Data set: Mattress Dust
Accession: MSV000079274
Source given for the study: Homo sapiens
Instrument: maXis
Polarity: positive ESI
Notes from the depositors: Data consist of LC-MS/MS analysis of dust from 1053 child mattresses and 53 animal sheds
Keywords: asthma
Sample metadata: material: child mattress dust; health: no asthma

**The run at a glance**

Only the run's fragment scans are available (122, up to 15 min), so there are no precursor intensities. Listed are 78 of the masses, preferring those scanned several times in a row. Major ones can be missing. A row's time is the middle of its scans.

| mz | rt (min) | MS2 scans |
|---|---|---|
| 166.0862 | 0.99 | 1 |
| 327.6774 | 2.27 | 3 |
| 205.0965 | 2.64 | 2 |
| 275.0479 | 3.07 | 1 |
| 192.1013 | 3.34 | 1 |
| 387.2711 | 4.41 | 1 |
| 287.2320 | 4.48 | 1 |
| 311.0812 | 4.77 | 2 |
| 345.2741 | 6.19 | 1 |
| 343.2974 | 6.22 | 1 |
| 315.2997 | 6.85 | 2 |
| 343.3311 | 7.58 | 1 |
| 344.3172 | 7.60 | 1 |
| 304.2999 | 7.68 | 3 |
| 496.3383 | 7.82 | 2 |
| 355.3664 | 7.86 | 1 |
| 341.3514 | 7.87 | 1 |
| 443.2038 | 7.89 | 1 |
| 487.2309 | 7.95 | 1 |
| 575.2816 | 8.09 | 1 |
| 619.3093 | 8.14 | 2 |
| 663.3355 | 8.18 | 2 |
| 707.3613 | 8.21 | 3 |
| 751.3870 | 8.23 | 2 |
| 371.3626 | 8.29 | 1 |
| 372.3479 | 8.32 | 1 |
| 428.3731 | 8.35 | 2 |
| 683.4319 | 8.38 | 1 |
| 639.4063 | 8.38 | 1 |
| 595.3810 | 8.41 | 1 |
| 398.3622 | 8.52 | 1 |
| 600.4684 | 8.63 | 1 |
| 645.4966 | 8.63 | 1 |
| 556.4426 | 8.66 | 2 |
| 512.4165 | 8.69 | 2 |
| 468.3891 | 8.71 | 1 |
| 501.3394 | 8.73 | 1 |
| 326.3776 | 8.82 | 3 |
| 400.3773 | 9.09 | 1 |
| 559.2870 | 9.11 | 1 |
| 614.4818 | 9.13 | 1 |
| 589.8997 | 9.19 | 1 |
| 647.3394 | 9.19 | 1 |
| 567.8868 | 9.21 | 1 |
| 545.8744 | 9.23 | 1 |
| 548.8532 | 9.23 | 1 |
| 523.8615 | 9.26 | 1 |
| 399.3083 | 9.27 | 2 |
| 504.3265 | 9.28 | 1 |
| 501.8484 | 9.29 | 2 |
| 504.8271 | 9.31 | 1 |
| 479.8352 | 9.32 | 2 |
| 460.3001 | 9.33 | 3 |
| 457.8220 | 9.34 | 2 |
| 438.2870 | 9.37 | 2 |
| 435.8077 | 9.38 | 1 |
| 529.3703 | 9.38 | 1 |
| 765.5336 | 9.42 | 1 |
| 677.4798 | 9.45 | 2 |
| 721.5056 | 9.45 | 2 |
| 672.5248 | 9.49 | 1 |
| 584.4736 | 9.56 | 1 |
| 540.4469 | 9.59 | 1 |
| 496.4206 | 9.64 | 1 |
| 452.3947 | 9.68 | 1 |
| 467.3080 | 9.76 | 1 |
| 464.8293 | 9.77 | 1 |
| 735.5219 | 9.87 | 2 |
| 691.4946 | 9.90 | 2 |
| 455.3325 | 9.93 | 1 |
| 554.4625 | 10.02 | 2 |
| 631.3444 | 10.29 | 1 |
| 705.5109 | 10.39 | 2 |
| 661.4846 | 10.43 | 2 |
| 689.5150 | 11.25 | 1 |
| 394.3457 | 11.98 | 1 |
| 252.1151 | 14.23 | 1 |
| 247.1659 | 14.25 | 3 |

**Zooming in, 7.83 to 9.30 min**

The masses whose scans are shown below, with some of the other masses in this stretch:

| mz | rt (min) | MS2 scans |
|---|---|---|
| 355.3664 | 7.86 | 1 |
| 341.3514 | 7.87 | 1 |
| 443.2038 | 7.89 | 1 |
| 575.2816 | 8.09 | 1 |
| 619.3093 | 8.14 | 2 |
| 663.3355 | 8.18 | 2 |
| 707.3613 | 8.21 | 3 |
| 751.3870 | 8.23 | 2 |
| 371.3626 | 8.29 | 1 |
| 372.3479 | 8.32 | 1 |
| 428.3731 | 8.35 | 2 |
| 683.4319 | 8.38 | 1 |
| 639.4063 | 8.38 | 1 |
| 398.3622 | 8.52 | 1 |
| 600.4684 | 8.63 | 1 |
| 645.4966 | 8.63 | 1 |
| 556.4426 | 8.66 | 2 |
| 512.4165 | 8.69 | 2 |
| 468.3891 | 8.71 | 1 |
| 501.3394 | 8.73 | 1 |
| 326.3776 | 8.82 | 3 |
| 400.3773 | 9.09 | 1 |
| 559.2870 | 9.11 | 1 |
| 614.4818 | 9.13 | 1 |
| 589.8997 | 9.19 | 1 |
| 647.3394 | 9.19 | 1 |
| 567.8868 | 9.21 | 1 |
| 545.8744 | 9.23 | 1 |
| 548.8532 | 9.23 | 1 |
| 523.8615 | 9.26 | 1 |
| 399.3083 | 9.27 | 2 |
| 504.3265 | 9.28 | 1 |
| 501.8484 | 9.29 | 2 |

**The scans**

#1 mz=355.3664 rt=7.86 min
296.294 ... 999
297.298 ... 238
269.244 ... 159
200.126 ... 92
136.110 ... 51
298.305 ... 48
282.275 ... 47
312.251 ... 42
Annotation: Ion formula probably C22H47N2O+. A better scan would help confirm this.
Peak assignments:
296.294: C19H38NO+
Chance of each structure:
3-(hexadecanoylamino)propyl-trimethylazanium, CCCCCCCCCCCCCCCC(=O)NCCC[N+](C)(C)C as [M]+: 0.14
N-[3-(propylamino)propyl]hexadecanamide, CCCCCCCCCCCCCCCC(=O)NCCCNCCC as [M+H]+: 0.03
not listed: 0.83

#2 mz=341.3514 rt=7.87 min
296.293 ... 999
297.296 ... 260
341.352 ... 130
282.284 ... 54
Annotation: Ion formula probably C21H45N2O+. Likely class: Fatty Acyls.
Peak assignments:
296.293: C19H38NO+
341.352: C21H45N2O+ (precursor)
Chance of each structure for C21H44N2O [M+H]+:
N-[3-(dimethylamino)propyl]hexadecanamide, CCCCCCCCCCCCCCCC(=O)NCCCN(C)C: 0.18
N-[2-(dimethylamino)ethyl]heptadecanamide, CCCCCCCCCCCCCCCCC(=O)NCCN(C)C: 0.05
N-[2-(dimethylamino)ethyl]-N-methylhexadecanamide, CCCCCCCCCCCCCCCC(=O)N(C)CCN(C)C: 0.04
not listed: 0.73

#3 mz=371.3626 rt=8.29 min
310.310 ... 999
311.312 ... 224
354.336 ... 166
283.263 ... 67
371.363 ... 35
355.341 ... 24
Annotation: Ion C22H47N2O2+, likely [M+H]+ of C22H46N2O2; structure open.
Peak assignments:
283.263: C18H35O2+
310.310: C20H40NO+
354.336: C22H44NO2+
371.363: C22H47N2O2+ (precursor)

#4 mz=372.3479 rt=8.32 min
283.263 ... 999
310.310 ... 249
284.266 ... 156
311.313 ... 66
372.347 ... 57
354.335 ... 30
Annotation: Ion C22H46NO3+, likely [M+H]+ of C22H45NO3; structure open.
Peak assignments:
283.263: C18H35O2+
310.310: C20H40NO+
372.347: C22H46NO3+ (precursor)
Chance of each structure for C22H46NO3 [M]+:
2-hexadecanoyloxyethyl-(2-hydroxyethyl)-dimethylazanium, CCCCCCCCCCCCCCCC(=O)OCC[N+](C)(C)CCO: 0.11
not listed: 0.89

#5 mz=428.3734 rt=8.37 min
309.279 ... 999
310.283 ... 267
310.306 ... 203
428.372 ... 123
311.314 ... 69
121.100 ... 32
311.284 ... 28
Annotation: [M]+ of C25H50NO4; a weak lead is CCCCCCCCC=CCCCCCCCC(=O)OCC[N+](C)(CCO)CCO or something close to it.
Peak assignments:
309.279: C20H37O2+
428.372: C25H50NO4+ (precursor)

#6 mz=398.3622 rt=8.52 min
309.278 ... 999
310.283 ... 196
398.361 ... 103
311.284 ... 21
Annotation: [M]+ of C24H48NO3; a weak lead is CCCCCCCCC=CCCCCCCCC(=O)OCC[N+](C)(C)CCO or something close to it. Likely class: Fatty Acyls.
Peak assignments:
309.278: C20H37O2+
398.361: C24H48NO3+ (precursor)

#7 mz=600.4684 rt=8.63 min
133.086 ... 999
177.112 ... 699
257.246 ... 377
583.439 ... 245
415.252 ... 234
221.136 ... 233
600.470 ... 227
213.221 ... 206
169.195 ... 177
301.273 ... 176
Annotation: [M+NH4]+ of C30H62O10; a weak lead is Polidocanol, CCCCCCCCCCCCOCCOCCOCCOCCOCCOCCOCCOCCOCCO or something close to it.
Peak assignments:
133.086: C6H13O3+
169.195: C12H25+
177.112: C8H17O4+
213.221: C14H29O+
221.136: C10H21O5+
257.246: C16H33O2+
301.273: C18H37O3+
415.252: C18H39O10+
583.439: C30H63O10+
600.470: C30H66NO10+ (precursor)

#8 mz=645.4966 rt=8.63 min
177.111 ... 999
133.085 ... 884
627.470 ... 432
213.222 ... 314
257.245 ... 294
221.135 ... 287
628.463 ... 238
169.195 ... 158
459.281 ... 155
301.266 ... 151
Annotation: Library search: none. No formula scored well. By mass alone: 169.195 C12H25+.

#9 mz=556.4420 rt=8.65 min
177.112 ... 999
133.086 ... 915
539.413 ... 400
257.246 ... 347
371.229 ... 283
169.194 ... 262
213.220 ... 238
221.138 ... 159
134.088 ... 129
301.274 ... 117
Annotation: [M+NH4]+ of C28H58O9; a weak lead is Octaethylene glycol monododecyl ether, CCCCCCCCCCCCOCCOCCOCCOCCOCCOCCOCCOCCO or something close to it. Likely class: Organooxygen compounds.
Peak assignments:
133.086: C6H13O3+
169.194: C12H25+
177.112: C8H17O4+
213.220: C14H29O+
221.138: C10H21O5+
257.246: C16H33O2+
301.274: C18H37O3+
371.229: C16H35O9+
539.413: C28H59O9+

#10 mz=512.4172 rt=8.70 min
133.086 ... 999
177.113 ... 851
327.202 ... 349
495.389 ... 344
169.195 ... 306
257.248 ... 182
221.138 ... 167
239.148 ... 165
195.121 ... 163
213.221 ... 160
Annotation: [M+NH4]+ of C26H54O8; a weak lead is Dodecylheptaglycol, CCCCCCCCCCCCOCCOCCOCCOCCOCCOCCOCCO or something close to it. Likely class: Organooxygen compounds.
Peak assignments:
133.086: C6H13O3+
169.195: C12H25+
177.113: C8H17O4+
195.121: C8H19O5+
213.221: C14H29O+
221.138: C10H21O5+
239.148: C10H23O6+
257.248: C16H33O2+
327.202: C14H31O8+
495.389: C26H55O8+

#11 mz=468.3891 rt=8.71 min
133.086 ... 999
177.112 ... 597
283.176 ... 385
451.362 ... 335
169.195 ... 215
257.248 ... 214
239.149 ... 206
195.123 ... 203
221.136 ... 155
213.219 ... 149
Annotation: [M+NH4]+ of C24H50O7; a weak lead is Hexaethylene glycol monododecyl ether, CCCCCCCCCCCCOCCOCCOCCOCCOCCOCCO or something close to it. Likely class: Organooxygen compounds.
Peak assignments:
169.195: C12H25+
195.123: C8H19O5+
213.219: C14H29O+
239.149: C10H23O6+
257.248: C16H33O2+
283.176: C12H27O7+
451.362: C24H51O7+

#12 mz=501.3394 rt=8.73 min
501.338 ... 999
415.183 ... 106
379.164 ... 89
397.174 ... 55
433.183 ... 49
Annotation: Ion formula probably C25H50NaO8+. A better scan would help confirm this.

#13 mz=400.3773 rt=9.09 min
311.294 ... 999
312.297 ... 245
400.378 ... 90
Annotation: [M]+ of C24H50NO3; a weak lead is 2-hydroxyethyl-dimethyl-(2-octadecanoyloxyethyl)azanium, CCCCCCCCCCCCCCCCCC(=O)OCC[N+](C)(C)CCO or something close to it.
Peak assignments:
311.294: C20H39O2+
400.378: C24H50NO3+ (precursor)

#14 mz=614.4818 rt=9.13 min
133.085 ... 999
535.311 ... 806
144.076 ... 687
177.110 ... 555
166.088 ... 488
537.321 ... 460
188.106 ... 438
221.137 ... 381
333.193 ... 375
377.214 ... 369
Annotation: Ion formula probably C31H68NO10+.

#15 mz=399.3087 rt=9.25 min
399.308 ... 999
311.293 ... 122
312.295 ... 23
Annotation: [M+Na]+ of C21H44O5; a weak lead is 2-[2-[2-(2-tridecan-7-yloxyethoxy)ethoxy]ethoxy]ethanol, CCCCCCC(CCCCCC)OCCOCCOCCOCCO or something close to it. Likely class: Organooxygen compounds. This ion alone may not settle the call.
Peak assignments:
311.293: C20H39O2+
399.308: C21H44NaO5+ (precursor)

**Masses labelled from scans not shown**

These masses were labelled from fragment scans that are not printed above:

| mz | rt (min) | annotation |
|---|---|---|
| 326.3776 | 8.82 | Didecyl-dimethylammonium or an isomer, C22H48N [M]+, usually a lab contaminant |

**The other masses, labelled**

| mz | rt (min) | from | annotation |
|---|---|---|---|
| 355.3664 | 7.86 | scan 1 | tentatively C22H47N2O+ |
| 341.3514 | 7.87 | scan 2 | tentatively C21H45N2O+ |
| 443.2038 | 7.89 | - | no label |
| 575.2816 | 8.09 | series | probably an ethoxylated polymer, in a series with steps of C2H4O |
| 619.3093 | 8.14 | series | probably an ethoxylated polymer, in a series with steps of C2H4O |
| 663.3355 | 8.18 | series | probably an ethoxylated polymer, in a series with steps of C2H4O |
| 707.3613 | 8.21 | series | probably an ethoxylated polymer, in a series with steps of C2H4O |
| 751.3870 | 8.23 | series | probably an ethoxylated polymer, in a series with steps of C2H4O |
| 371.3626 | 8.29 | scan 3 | probably C22H46N2O2 [M+H]+ |
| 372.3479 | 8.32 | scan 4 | probably C22H45NO3 [M+H]+ |
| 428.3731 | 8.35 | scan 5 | tentatively CCCCCCCCC=CCCCCCCCC(=O)OCC[N+](C)(CCO)CCO or an isomer, C25H50NO4 [M]+, usually a lab contaminant |
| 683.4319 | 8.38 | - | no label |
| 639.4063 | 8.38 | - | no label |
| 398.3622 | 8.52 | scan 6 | tentatively CCCCCCCCC=CCCCCCCCC(=O)OCC[N+](C)(C)CCO or an isomer, C24H48NO3 [M]+, usually a lab contaminant |
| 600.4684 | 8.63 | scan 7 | tentatively Polidocanol or an isomer, C30H62O10 [M+NH4]+, usually a lab contaminant |
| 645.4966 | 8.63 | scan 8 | no label |
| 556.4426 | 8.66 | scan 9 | tentatively Octaethylene glycol monododecyl ether or an isomer, C28H58O9 [M+NH4]+, usually a lab contaminant |
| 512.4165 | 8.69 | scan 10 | tentatively Dodecylheptaglycol or an isomer, C26H54O8 [M+NH4]+, usually a lab contaminant |
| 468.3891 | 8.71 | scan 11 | tentatively Hexaethylene glycol monododecyl ether or an isomer, C24H50O7 [M+NH4]+, usually a lab contaminant |
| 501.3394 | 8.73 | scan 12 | tentatively C25H50NaO8+ |
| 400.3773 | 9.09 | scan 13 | tentatively 2-hydroxyethyl-dimethyl-(2-octadecanoyloxyethyl)azanium or an isomer, C24H50NO3 [M]+, usually a lab contaminant |
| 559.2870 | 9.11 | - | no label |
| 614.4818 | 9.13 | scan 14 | tentatively C31H68NO10+ |
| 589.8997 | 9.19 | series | probably an ethoxylated polymer, in a series with steps of C2H4O |
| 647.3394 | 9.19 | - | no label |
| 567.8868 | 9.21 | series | probably an ethoxylated polymer, in a series with steps of C2H4O |
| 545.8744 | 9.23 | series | probably an ethoxylated polymer, in a series with steps of C2H4O |
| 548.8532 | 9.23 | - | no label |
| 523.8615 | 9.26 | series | probably an ethoxylated polymer, in a series with steps of C2H4O |
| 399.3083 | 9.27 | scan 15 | tentatively 2-[2-[2-(2-tridecan-7-yloxyethoxy)ethoxy]ethoxy]ethanol or an isomer, C21H44O5 [M+Na]+, usually a lab contaminant |
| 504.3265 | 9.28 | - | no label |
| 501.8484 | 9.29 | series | probably an ethoxylated polymer, in a series with steps of C2H4O |